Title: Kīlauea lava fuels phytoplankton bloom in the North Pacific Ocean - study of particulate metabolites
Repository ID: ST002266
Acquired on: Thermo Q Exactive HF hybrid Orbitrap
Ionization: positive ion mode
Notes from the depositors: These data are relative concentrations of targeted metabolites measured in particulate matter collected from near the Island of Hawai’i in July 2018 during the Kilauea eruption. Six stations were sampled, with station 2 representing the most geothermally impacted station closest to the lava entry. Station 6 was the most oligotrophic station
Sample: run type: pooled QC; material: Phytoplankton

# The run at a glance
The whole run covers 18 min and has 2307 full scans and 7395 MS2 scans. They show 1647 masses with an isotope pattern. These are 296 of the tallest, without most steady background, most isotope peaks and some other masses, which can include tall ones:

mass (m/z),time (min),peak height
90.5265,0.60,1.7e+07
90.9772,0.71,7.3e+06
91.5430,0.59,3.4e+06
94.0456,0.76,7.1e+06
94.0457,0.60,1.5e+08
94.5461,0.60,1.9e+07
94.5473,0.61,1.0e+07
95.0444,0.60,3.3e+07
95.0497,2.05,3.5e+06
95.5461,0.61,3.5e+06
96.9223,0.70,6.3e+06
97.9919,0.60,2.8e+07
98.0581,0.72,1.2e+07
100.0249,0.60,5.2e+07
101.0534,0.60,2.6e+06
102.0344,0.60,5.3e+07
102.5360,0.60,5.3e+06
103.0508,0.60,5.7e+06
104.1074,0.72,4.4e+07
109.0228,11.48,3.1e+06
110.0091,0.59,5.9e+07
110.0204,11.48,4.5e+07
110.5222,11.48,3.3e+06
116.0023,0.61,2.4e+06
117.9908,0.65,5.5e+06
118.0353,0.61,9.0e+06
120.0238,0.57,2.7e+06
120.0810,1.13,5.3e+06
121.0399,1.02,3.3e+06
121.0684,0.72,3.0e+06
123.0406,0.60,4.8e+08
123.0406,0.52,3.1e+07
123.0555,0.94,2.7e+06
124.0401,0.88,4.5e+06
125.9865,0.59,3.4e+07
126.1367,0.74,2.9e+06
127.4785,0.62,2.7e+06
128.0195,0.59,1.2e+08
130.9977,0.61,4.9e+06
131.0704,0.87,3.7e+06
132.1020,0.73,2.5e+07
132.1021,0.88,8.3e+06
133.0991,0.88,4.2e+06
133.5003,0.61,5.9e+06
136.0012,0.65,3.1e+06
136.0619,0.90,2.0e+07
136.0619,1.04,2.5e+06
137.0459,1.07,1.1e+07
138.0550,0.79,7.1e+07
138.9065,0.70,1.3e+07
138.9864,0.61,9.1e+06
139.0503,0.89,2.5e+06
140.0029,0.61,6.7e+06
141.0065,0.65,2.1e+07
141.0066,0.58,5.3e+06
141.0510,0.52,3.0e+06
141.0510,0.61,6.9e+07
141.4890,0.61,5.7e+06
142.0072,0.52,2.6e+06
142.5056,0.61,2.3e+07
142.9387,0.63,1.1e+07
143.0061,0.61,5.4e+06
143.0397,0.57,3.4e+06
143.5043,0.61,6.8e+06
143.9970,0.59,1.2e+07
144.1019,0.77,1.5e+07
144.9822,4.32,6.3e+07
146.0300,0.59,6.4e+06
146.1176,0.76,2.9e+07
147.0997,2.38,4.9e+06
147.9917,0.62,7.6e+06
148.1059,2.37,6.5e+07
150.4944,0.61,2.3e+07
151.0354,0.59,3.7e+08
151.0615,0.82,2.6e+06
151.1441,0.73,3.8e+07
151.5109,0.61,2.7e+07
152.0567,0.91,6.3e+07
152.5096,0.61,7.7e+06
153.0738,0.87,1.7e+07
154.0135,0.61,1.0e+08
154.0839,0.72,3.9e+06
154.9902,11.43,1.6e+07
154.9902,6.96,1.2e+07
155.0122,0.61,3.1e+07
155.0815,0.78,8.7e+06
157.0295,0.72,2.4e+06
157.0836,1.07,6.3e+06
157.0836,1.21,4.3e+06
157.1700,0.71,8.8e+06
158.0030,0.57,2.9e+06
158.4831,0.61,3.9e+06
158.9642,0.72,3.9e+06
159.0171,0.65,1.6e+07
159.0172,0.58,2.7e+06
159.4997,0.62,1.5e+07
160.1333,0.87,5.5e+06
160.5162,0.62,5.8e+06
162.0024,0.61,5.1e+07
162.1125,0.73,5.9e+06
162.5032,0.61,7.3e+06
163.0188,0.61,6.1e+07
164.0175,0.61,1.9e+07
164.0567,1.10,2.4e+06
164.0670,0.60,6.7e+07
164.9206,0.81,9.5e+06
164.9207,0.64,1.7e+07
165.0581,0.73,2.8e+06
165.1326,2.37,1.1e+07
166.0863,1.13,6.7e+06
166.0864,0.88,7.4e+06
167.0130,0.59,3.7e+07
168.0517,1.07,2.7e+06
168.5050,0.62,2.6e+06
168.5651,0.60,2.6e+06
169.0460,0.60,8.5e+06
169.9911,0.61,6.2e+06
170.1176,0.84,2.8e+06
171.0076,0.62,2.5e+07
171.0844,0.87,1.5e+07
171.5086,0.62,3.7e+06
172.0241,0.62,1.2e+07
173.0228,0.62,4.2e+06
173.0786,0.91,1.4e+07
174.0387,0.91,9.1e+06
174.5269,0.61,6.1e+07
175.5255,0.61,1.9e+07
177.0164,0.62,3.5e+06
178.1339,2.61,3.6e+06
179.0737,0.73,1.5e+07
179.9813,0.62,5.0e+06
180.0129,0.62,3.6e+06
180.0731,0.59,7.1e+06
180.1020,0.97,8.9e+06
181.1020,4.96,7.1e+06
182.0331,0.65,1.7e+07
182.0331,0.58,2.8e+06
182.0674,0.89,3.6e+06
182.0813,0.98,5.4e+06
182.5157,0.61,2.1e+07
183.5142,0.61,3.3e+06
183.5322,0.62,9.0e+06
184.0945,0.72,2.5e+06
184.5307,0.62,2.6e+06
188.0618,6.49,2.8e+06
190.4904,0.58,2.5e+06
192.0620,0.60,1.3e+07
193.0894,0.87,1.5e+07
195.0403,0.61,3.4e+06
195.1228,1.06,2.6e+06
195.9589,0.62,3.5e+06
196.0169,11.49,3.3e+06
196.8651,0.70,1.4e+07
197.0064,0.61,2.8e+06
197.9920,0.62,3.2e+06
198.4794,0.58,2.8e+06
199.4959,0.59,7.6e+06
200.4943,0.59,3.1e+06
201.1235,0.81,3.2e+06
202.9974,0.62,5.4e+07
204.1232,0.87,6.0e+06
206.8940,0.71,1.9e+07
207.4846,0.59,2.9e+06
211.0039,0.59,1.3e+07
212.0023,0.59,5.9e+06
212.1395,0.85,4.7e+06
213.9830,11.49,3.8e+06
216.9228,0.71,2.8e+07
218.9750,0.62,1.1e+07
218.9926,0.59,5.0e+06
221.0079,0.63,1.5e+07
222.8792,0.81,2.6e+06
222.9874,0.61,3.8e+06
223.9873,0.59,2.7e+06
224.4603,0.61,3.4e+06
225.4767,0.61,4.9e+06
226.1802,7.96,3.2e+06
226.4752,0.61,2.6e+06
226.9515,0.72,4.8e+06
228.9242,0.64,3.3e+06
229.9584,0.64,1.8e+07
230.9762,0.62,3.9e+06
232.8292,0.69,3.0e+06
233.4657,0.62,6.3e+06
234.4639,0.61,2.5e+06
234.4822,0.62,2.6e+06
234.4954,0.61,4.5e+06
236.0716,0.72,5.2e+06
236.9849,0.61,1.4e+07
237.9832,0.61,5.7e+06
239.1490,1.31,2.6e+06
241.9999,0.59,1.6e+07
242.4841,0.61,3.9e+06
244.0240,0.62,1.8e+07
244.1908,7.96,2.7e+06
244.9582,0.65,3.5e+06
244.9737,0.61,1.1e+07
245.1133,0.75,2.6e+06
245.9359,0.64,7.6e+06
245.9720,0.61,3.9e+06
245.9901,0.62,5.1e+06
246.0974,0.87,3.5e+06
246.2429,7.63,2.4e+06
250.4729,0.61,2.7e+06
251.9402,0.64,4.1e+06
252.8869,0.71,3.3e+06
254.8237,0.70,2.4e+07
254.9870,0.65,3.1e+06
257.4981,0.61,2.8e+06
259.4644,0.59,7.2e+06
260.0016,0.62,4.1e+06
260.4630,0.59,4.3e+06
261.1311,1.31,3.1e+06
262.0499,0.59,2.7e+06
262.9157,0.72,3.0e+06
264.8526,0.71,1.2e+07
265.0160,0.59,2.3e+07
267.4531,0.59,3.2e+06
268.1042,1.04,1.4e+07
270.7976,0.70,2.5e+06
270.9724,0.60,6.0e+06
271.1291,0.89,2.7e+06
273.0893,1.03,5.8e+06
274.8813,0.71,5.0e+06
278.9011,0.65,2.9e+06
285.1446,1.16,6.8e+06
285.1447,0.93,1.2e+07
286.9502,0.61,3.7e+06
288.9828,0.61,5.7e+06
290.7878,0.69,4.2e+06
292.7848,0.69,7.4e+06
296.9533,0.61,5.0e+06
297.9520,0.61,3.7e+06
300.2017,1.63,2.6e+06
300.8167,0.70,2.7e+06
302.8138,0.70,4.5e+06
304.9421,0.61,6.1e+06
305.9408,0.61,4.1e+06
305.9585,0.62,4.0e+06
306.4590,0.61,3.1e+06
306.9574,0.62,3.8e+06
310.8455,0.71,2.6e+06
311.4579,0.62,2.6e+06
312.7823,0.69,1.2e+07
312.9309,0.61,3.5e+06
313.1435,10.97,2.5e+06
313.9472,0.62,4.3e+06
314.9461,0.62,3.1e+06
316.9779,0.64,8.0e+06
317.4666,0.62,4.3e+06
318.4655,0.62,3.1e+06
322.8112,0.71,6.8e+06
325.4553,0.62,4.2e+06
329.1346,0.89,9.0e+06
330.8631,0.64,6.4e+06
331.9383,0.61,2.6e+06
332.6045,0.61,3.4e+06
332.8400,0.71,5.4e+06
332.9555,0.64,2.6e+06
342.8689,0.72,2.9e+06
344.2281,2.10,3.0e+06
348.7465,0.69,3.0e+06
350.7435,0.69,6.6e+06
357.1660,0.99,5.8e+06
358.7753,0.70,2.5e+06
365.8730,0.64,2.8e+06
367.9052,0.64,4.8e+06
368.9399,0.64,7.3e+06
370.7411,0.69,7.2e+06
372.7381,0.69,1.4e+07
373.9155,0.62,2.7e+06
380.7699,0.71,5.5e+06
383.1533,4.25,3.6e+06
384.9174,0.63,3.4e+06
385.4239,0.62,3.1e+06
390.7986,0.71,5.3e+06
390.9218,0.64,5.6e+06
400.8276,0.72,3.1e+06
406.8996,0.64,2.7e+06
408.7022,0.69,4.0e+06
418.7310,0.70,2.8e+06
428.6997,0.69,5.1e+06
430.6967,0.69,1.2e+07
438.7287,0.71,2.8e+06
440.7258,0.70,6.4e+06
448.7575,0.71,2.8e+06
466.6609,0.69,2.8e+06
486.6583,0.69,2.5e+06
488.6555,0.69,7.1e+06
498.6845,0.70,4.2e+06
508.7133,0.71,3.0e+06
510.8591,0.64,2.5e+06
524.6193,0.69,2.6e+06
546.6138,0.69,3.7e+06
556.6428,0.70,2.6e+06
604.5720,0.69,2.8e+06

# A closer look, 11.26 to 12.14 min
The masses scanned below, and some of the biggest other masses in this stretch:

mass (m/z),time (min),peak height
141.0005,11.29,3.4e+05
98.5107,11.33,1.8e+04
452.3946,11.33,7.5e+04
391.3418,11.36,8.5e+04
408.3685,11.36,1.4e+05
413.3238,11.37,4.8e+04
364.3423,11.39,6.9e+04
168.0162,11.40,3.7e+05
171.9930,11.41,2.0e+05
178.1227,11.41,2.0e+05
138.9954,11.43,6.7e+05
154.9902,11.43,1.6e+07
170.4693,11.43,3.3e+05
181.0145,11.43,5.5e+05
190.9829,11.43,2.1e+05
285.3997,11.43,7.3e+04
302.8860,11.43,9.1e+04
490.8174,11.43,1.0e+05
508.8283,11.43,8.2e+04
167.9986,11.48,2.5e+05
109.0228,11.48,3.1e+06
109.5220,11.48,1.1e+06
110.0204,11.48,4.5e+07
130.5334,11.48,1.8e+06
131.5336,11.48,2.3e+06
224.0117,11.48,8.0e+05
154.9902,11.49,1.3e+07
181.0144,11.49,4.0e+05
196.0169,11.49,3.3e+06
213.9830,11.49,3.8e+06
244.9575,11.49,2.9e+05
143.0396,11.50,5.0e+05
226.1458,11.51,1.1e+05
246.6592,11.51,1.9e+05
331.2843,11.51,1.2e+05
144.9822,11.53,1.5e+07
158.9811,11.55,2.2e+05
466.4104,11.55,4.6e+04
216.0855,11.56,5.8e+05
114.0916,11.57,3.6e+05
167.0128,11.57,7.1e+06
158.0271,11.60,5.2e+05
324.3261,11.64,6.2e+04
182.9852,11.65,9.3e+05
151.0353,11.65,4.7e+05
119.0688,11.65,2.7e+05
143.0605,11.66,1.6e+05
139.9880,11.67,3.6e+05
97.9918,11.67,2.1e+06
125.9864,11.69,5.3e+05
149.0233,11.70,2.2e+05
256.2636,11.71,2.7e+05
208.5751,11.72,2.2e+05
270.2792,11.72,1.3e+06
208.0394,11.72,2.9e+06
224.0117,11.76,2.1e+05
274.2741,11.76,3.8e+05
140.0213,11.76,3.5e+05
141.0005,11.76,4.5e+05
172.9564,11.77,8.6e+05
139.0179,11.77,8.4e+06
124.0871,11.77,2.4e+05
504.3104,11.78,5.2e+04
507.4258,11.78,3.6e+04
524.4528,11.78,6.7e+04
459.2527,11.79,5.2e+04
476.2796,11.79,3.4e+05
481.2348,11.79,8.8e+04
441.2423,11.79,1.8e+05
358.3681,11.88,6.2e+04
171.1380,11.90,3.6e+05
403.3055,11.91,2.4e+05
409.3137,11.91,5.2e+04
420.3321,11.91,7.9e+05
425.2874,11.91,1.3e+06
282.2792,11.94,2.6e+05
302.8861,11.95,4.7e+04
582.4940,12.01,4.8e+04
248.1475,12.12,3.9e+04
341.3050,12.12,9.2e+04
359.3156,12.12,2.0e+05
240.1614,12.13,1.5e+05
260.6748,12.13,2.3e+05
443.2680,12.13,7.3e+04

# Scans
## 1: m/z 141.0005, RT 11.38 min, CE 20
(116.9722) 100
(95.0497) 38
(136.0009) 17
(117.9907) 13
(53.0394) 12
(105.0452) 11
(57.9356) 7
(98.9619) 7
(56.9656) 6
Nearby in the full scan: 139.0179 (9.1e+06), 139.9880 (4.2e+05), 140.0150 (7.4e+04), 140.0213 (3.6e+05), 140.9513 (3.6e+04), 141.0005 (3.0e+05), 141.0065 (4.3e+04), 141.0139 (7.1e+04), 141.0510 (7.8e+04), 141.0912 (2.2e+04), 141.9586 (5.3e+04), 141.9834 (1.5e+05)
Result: Ion formula C6H5O2S+; adduct and structure open. Much of the strong signal is not assigned to this ion. The spectrum may be mixed.

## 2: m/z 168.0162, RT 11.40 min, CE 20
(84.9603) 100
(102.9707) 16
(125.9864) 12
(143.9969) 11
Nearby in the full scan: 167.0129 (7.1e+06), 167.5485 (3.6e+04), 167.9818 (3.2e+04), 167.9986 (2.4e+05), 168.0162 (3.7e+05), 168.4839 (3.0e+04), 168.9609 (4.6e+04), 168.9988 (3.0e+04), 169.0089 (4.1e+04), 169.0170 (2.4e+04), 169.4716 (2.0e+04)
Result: Likely inorganic or metal-containing ion. Estimated probability 0.80. The spectrum may be mixed.

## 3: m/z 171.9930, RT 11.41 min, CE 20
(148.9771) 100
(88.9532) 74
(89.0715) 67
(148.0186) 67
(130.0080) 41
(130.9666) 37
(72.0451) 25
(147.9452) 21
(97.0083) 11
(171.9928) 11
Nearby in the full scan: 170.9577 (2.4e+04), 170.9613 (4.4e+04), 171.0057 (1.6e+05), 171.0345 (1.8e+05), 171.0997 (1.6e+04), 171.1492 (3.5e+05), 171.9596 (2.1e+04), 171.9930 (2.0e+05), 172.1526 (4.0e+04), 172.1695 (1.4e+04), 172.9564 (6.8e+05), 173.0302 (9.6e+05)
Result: Likely iron adduct ion: FeC4H8N2O2+. Estimated probability 0.96.

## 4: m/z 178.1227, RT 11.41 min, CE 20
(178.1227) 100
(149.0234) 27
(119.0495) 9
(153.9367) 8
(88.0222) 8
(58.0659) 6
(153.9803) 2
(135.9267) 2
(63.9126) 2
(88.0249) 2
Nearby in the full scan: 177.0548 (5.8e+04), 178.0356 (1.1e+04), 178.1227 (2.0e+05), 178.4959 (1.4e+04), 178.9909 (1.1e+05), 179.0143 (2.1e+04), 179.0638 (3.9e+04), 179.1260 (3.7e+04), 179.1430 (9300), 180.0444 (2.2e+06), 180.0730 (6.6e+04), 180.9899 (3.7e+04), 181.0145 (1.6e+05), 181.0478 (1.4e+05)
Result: Best ion formula, uncertain: C11H16NO+.

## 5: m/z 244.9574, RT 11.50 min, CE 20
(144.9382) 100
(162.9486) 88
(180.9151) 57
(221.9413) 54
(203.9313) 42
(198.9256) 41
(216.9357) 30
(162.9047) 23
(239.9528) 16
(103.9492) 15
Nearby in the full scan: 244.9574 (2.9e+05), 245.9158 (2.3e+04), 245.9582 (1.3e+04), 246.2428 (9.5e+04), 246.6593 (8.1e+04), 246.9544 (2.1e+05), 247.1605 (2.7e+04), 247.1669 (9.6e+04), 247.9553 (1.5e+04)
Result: Likely inorganic or metal-containing ion. Estimated probability 0.80.

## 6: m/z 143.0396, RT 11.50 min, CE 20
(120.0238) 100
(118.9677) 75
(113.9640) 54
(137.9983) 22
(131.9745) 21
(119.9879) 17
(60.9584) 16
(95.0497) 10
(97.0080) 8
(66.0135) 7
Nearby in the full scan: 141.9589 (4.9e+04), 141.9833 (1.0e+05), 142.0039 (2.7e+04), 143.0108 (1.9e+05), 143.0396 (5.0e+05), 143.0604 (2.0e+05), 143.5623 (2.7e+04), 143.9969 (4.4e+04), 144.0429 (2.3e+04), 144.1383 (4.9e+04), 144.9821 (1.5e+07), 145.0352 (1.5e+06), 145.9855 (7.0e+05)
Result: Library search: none. No formula scored well.

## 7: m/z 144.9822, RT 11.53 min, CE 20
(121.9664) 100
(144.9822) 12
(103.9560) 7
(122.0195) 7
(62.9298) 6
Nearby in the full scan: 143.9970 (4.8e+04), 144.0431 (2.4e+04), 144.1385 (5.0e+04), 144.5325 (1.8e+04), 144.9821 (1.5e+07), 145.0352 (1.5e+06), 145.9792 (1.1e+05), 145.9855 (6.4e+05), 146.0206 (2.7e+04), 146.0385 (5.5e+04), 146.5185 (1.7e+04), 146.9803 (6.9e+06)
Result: Likely inorganic or metal-containing ion. Estimated probability 0.80.

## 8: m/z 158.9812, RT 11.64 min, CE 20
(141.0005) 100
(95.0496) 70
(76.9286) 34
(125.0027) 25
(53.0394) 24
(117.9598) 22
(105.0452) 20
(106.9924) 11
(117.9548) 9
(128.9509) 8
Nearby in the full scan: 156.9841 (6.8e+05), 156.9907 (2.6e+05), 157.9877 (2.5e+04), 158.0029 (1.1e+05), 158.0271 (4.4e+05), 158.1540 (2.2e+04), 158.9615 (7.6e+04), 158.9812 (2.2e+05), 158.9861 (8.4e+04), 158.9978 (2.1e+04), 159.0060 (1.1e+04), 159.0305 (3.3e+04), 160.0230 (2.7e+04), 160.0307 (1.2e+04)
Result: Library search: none. No formula scored well. The spectrum may be mixed.

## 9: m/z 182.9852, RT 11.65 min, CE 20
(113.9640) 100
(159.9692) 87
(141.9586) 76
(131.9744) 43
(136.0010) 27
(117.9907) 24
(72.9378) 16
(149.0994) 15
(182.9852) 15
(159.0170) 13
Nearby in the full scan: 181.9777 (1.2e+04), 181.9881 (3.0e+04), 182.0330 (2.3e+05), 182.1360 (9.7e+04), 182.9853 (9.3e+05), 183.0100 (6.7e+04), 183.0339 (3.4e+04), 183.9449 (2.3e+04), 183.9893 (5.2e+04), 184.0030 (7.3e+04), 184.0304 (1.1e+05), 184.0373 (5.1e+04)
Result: Likely inorganic or metal-containing ion. Estimated probability 0.80.

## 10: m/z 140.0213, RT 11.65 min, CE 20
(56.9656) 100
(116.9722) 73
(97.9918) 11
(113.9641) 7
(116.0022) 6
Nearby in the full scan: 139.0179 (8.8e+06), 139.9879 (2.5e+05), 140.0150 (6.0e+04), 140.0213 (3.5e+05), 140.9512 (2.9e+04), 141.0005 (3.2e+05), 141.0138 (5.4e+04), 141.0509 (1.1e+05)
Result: Likely inorganic or metal-containing ion. Estimated probability 0.80. The spectrum may be mixed.

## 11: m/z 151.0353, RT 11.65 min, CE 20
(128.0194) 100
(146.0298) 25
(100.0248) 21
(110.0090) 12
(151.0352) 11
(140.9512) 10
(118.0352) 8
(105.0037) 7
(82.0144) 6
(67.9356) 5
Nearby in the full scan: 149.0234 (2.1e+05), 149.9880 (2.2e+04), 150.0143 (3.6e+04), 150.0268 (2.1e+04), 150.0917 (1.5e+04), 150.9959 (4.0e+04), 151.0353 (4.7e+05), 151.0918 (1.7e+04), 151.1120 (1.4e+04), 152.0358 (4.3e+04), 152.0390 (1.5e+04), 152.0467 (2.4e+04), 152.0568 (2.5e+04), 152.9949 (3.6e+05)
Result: Likely magnesium adduct ion: MgC5H7N2O2+. Estimated probability 0.79.

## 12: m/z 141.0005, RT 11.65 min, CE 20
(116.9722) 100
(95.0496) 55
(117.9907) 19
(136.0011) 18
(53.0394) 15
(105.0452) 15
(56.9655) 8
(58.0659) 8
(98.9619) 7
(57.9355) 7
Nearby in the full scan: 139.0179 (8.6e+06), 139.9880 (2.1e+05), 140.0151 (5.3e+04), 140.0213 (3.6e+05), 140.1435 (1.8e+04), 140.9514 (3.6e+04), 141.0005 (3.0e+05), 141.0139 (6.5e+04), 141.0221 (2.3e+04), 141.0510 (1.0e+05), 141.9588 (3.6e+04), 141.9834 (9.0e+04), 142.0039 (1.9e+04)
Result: Ion formula C6H5O2S+; adduct and structure open. Much of the strong signal is not assigned to this ion.

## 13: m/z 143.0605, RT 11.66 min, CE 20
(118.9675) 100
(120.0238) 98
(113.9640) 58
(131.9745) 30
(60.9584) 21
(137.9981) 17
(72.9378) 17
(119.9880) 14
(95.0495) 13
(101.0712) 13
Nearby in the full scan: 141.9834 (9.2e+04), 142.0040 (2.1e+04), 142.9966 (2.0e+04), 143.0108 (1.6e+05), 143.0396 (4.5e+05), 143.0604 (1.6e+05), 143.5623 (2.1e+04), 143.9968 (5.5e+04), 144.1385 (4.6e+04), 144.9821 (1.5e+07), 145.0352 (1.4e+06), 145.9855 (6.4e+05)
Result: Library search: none. No formula scored well. The spectrum may be mixed.

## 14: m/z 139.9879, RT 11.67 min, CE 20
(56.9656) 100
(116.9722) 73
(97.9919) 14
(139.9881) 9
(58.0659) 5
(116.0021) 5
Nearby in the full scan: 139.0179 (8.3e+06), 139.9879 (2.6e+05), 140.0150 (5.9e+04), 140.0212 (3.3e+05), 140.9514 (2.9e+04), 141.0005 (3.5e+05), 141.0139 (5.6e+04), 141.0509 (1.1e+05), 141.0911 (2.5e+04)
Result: Likely inorganic or metal-containing ion. Estimated probability 0.80. The spectrum may be mixed.

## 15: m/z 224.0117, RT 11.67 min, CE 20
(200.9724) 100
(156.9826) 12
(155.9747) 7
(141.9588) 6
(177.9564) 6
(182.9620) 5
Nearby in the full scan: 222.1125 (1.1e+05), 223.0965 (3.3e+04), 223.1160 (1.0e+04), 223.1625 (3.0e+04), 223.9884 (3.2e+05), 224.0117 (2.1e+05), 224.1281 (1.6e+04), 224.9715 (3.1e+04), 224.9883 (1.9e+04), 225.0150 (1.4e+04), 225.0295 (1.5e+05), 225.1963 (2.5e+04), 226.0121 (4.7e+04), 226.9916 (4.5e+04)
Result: Likely inorganic or metal-containing ion. Estimated probability 0.80. The spectrum may be mixed.

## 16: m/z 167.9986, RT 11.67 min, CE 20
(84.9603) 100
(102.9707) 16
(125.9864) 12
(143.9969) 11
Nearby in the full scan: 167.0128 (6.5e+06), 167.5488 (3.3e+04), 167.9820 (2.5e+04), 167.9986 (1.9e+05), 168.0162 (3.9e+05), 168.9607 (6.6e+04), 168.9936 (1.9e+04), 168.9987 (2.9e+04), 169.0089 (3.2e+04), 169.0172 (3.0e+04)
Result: Likely inorganic or metal-containing ion. Estimated probability 0.80. The spectrum may be mixed.

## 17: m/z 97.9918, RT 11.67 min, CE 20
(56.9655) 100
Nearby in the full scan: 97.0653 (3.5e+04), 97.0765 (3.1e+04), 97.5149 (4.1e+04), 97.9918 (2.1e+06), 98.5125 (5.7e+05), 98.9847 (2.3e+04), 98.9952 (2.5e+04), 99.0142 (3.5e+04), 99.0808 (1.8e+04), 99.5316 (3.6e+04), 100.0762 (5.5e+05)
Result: Likely inorganic or metal-containing ion. This scan alone may not settle the call. Estimated probability 0.78.

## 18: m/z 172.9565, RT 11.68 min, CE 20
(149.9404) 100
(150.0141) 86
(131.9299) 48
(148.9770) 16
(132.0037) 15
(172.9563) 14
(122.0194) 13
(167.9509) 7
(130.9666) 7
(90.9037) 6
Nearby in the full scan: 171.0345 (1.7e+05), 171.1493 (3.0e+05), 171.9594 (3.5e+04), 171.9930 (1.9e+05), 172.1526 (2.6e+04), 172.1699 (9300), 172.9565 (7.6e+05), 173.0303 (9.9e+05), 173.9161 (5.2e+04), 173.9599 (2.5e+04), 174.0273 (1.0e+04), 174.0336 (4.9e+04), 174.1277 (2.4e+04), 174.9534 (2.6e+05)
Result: Likely inorganic or metal-containing ion. Estimated probability 0.80. The spectrum may be mixed.

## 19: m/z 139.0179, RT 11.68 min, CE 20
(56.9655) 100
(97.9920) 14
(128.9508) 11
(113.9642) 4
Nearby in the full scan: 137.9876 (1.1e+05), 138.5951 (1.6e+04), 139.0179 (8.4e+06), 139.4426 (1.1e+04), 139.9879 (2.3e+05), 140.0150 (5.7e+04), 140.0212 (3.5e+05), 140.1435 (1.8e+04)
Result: Likely inorganic or metal-containing ion. Estimated probability 0.80.

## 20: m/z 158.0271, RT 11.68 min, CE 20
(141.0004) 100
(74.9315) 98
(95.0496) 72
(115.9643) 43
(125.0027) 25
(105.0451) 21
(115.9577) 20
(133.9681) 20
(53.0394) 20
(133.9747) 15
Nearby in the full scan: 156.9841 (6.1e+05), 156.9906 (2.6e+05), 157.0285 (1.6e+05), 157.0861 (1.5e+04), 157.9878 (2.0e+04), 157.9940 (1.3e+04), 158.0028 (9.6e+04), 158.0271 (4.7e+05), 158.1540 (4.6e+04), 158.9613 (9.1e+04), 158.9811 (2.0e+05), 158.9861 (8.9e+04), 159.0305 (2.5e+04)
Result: Ion formula C6H8NO2S+; adduct and structure open. Much of the strong signal is not assigned to this ion.

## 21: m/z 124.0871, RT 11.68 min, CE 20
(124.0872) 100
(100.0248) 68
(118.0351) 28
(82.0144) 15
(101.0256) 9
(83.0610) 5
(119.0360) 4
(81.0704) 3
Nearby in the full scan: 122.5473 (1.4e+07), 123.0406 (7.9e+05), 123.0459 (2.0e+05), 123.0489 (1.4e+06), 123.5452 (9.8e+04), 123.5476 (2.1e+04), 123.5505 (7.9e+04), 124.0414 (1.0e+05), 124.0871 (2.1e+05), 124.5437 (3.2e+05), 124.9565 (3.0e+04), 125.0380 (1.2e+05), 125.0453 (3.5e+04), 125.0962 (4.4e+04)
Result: Ion formula C6H10N3+; adduct and structure open. Much of the strong signal is not assigned to this ion. The spectrum may be mixed.

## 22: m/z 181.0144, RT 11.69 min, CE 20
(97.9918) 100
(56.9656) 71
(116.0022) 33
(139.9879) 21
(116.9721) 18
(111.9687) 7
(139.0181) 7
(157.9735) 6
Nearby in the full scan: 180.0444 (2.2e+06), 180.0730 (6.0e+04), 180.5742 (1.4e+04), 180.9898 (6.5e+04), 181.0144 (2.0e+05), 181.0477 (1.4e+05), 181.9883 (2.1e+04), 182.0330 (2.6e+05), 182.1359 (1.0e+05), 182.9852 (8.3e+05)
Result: Likely inorganic or metal-containing ion. Estimated probability 0.80. The spectrum may be mixed.

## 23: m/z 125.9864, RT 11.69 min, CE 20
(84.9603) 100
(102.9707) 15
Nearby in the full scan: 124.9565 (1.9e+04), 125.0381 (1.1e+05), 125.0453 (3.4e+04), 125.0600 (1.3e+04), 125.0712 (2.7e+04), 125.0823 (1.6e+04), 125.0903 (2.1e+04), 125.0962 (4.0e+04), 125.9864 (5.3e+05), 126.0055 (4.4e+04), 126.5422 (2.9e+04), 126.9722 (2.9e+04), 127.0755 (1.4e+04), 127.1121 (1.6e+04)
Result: Likely calcium adduct ion: CaC3H4NO2+. Estimated probability 0.65.

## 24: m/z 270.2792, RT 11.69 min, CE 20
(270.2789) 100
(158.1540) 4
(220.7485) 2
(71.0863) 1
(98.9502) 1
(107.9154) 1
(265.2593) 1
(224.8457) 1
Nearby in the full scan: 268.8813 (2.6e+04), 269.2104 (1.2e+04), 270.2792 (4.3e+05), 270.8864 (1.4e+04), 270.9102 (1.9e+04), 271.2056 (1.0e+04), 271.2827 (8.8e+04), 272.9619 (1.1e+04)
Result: Best ion formula, uncertain: C17H36NO+. Estimated probability 0.88.
Peaks: m/z 270.2789 C17H36NO+ precursor | m/z 158.1540 C9H20NO+ | m/z 71.0863 C5H11+

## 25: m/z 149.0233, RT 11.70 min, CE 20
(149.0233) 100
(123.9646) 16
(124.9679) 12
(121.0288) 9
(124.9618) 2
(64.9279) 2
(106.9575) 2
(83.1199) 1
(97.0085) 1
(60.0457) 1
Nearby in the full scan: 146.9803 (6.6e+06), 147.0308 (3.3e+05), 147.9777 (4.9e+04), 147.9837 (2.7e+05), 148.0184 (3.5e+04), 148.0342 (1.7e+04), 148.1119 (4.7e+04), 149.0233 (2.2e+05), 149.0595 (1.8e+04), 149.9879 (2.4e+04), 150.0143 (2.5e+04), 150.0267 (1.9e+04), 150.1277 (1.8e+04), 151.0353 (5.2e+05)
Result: Best ion formula, uncertain: C8H5O3+.

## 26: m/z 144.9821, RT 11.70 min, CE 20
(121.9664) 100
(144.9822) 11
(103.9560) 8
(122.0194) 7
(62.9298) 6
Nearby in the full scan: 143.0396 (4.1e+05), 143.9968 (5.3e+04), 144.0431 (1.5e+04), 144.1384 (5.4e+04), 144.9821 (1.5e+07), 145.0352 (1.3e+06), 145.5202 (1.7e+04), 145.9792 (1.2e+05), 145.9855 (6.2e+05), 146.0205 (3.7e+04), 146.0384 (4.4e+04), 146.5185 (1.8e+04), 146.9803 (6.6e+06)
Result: Likely inorganic or metal-containing ion. Estimated probability 0.80.

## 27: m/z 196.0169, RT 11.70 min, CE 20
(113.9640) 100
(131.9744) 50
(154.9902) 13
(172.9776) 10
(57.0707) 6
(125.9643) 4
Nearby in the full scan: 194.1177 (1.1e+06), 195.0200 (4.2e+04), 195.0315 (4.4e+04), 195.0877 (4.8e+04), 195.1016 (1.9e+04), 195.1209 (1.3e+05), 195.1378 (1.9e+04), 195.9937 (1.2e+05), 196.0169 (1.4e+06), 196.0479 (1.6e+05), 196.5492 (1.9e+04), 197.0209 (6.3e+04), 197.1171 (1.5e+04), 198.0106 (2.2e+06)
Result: Likely inorganic or metal-containing ion. Estimated probability 0.80.

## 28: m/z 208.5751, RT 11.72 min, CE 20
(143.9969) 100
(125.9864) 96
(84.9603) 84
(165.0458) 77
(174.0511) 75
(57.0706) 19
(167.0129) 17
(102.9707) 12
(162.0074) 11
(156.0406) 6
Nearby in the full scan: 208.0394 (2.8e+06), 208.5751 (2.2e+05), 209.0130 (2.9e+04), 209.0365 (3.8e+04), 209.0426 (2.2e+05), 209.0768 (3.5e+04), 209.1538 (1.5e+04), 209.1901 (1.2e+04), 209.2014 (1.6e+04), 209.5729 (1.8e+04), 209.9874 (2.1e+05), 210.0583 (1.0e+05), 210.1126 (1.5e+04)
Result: Likely inorganic or metal-containing ion. This scan alone may not settle the call. Estimated probability 0.78. The spectrum may be mixed.

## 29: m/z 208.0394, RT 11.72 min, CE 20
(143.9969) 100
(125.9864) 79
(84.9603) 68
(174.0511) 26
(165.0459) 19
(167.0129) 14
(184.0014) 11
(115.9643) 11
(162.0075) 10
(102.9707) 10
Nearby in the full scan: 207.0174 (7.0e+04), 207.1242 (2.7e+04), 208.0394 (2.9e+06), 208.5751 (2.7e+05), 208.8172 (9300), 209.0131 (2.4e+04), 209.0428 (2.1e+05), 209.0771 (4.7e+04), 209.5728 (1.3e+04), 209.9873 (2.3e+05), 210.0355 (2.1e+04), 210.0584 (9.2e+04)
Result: Likely calcium adduct ion: CaC7H10N3O2+. This scan alone may not settle the call. Estimated probability 0.79.

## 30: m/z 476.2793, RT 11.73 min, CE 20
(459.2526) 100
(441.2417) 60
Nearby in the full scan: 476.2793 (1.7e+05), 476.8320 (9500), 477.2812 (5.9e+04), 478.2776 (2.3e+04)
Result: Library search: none. Formula candidates: C22H42N3O6S+, score 0.86. Assuming C22H42N3O6S+: fragment formulas: 459.2526 C22H39N2O6S+, 441.2417 C22H37N2O5S+. Neutral losses: NH3 to 459.2526.

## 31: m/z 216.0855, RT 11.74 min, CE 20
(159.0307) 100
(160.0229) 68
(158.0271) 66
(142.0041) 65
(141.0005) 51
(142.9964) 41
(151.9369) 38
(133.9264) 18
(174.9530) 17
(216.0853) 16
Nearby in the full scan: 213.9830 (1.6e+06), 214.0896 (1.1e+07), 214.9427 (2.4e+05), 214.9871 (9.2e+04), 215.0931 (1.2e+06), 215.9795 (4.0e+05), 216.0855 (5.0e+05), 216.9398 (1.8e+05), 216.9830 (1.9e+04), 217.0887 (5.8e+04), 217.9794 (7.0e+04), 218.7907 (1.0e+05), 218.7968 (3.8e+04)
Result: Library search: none. No formula scored well. Neutral losses: C4H8 to 160.0229.

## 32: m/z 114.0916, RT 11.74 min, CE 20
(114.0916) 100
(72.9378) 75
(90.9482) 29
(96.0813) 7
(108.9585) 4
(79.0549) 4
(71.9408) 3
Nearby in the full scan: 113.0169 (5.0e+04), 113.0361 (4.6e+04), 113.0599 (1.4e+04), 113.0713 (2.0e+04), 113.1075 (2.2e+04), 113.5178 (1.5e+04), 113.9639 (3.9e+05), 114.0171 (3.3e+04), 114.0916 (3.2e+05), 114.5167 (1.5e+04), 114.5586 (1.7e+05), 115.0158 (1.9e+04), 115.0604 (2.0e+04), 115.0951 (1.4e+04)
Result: Best ion formula, uncertain: C6H12NO+. The spectrum may be mixed.

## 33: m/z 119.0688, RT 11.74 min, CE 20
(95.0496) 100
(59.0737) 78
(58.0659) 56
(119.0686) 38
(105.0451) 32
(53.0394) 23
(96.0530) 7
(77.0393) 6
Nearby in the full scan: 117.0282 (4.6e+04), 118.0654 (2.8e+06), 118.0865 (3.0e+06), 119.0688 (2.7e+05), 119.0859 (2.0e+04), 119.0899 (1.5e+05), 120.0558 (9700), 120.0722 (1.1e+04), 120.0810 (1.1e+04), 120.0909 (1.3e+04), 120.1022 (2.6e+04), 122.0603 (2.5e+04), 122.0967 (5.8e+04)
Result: Best ion formula, uncertain: C8H8N+. What was isolated is the M+1 isotope of that ion.

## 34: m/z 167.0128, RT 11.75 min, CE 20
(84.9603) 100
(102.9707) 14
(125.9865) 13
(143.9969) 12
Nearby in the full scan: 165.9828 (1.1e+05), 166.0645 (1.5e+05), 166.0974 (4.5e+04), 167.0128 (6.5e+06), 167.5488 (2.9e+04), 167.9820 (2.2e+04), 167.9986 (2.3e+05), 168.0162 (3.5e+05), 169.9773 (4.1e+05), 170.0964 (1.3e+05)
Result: Likely inorganic or metal-containing ion. Estimated probability 0.80.

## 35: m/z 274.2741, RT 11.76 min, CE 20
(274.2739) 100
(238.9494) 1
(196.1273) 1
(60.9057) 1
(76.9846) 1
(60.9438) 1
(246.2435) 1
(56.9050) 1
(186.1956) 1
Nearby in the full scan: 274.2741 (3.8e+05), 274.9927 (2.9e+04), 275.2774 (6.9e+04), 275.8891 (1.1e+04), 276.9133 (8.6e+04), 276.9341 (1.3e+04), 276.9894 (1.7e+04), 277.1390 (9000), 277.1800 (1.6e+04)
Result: Best ion formula, uncertain: C16H36NO2+.

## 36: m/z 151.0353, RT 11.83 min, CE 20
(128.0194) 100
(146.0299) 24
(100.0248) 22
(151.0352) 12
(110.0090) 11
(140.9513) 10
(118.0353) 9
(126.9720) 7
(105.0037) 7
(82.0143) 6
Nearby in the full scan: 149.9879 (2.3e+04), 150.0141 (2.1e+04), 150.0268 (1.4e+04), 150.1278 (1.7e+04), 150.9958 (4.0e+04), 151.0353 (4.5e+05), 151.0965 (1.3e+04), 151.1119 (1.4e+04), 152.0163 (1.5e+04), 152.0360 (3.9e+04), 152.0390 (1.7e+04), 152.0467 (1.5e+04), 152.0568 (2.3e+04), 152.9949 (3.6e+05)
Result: Likely magnesium adduct ion: MgC5H7N2O2+. Estimated probability 0.79.

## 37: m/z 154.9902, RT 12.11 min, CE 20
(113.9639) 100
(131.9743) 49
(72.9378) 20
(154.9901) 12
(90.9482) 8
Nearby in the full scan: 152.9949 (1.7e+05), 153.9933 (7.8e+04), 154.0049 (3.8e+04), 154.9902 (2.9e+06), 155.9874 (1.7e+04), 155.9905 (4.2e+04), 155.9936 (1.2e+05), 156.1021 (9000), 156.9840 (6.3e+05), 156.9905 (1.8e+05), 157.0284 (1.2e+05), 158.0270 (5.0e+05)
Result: Likely inorganic or metal-containing ion. Estimated probability 0.80.

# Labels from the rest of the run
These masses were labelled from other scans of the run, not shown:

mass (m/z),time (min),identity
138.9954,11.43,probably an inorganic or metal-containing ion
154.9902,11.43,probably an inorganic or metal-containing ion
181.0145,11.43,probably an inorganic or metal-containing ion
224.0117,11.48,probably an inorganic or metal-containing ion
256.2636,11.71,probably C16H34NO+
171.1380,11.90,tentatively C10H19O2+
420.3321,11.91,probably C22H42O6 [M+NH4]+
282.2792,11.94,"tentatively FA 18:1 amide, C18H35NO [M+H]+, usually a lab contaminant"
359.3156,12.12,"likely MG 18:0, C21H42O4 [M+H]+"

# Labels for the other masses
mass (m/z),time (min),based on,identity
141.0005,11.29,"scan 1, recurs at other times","probably C6H5O2S+ (the spectrum may be mixed) (perhaps background, or a peak's tail)"
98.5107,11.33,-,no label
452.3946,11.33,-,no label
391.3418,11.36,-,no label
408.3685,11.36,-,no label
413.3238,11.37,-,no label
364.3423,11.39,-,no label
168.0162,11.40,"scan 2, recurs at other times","probably an inorganic or metal-containing ion (perhaps background, or a peak's tail)"
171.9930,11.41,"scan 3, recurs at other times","probably an iron adduct ion (perhaps background, or a peak's tail)"
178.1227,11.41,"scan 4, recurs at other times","tentatively C11H16NO+ (perhaps background, or a peak's tail)"
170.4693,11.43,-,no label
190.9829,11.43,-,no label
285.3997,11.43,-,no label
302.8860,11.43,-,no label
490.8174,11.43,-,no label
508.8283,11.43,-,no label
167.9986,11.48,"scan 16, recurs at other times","probably an inorganic or metal-containing ion (perhaps background, or a peak's tail)"
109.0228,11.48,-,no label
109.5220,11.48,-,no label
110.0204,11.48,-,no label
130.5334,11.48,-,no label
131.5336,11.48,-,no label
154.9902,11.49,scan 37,probably an inorganic or metal-containing ion
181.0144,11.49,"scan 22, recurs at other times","probably an inorganic or metal-containing ion (perhaps background, or a peak's tail)"
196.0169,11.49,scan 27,probably an inorganic or metal-containing ion
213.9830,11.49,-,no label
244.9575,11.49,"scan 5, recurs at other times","probably an inorganic or metal-containing ion (perhaps background, or a peak's tail)"
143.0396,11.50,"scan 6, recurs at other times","no label (perhaps background, or a peak's tail)"
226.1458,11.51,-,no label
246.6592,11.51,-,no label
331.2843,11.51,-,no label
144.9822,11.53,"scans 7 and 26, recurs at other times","probably an inorganic or metal-containing ion (perhaps background, or a peak's tail)"
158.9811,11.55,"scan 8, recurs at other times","no label (perhaps background, or a peak's tail)"
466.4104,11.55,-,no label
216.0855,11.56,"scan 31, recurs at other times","no label (perhaps background, or a peak's tail)"
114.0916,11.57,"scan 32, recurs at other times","tentatively C6H12NO+ (the spectrum may be mixed) (perhaps background, or a peak's tail)"
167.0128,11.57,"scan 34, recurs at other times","probably an inorganic or metal-containing ion (perhaps background, or a peak's tail)"
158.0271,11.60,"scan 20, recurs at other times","probably C6H8NO2S+ (the spectrum may be mixed) (perhaps background, or a peak's tail)"
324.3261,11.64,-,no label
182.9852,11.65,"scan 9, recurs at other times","probably an inorganic or metal-containing ion (perhaps background, or a peak's tail)"
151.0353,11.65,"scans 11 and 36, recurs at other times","probably a magnesium adduct ion (perhaps background, or a peak's tail)"
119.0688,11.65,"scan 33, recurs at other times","perhaps an isotope peak of C8H8N+ (perhaps background, or a peak's tail)"
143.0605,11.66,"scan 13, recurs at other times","no label (perhaps background, or a peak's tail)"
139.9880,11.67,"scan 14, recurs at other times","probably an inorganic or metal-containing ion (perhaps background, or a peak's tail)"
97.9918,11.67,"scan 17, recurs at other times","probably an inorganic or metal-containing ion (perhaps background, or a peak's tail)"
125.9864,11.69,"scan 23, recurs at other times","probably a calcium adduct ion (perhaps background, or a peak's tail)"
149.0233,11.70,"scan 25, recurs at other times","tentatively C8H5O3+ (perhaps background, or a peak's tail)"
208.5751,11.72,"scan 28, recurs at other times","probably an inorganic or metal-containing ion (perhaps background, or a peak's tail)"
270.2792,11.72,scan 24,tentatively C17H36NO+
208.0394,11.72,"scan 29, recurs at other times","probably a calcium adduct ion (perhaps background, or a peak's tail)"
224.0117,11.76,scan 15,probably an inorganic or metal-containing ion
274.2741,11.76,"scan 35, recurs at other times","tentatively C16H36NO2+ (perhaps background, or a peak's tail)"
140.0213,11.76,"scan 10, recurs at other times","probably an inorganic or metal-containing ion (perhaps background, or a peak's tail)"
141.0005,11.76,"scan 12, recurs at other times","probably C6H5O2S+ (the spectrum may be mixed) (perhaps background, or a peak's tail)"
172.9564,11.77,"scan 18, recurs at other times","probably an inorganic or metal-containing ion (perhaps background, or a peak's tail)"
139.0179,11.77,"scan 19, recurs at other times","probably an inorganic or metal-containing ion (perhaps background, or a peak's tail)"
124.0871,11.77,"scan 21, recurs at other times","probably C6H10N3+ (the spectrum may be mixed) (perhaps background, or a peak's tail)"
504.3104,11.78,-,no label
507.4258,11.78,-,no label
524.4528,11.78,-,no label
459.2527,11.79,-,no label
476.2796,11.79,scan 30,no label
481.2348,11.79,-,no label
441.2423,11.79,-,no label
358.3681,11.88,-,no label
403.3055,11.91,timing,probably [M+H]+ of the molecule that gives 420.3321 (C22H42O6)
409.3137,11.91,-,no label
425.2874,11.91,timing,probably [M+Na]+ of the molecule that gives 420.3321 (C22H42O6)
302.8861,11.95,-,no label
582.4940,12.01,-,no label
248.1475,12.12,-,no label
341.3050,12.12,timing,probably [M+H-H2O]+ of the molecule that gives 359.3156 (likely MG 18:0)
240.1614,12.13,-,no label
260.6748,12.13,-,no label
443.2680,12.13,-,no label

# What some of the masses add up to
- At 11.91 min, 3 masses probably come from one molecule, C22H42O6: 420.3321 [M+NH4]+, 403.3055 [M+H]+ and 425.2874 [M+Na]+.
- At 12.12 min, 2 masses probably come from one molecule, likely MG 18:0 (C21H42O4): 359.3156 [M+H]+ and 341.3050 [M+H-H2O]+.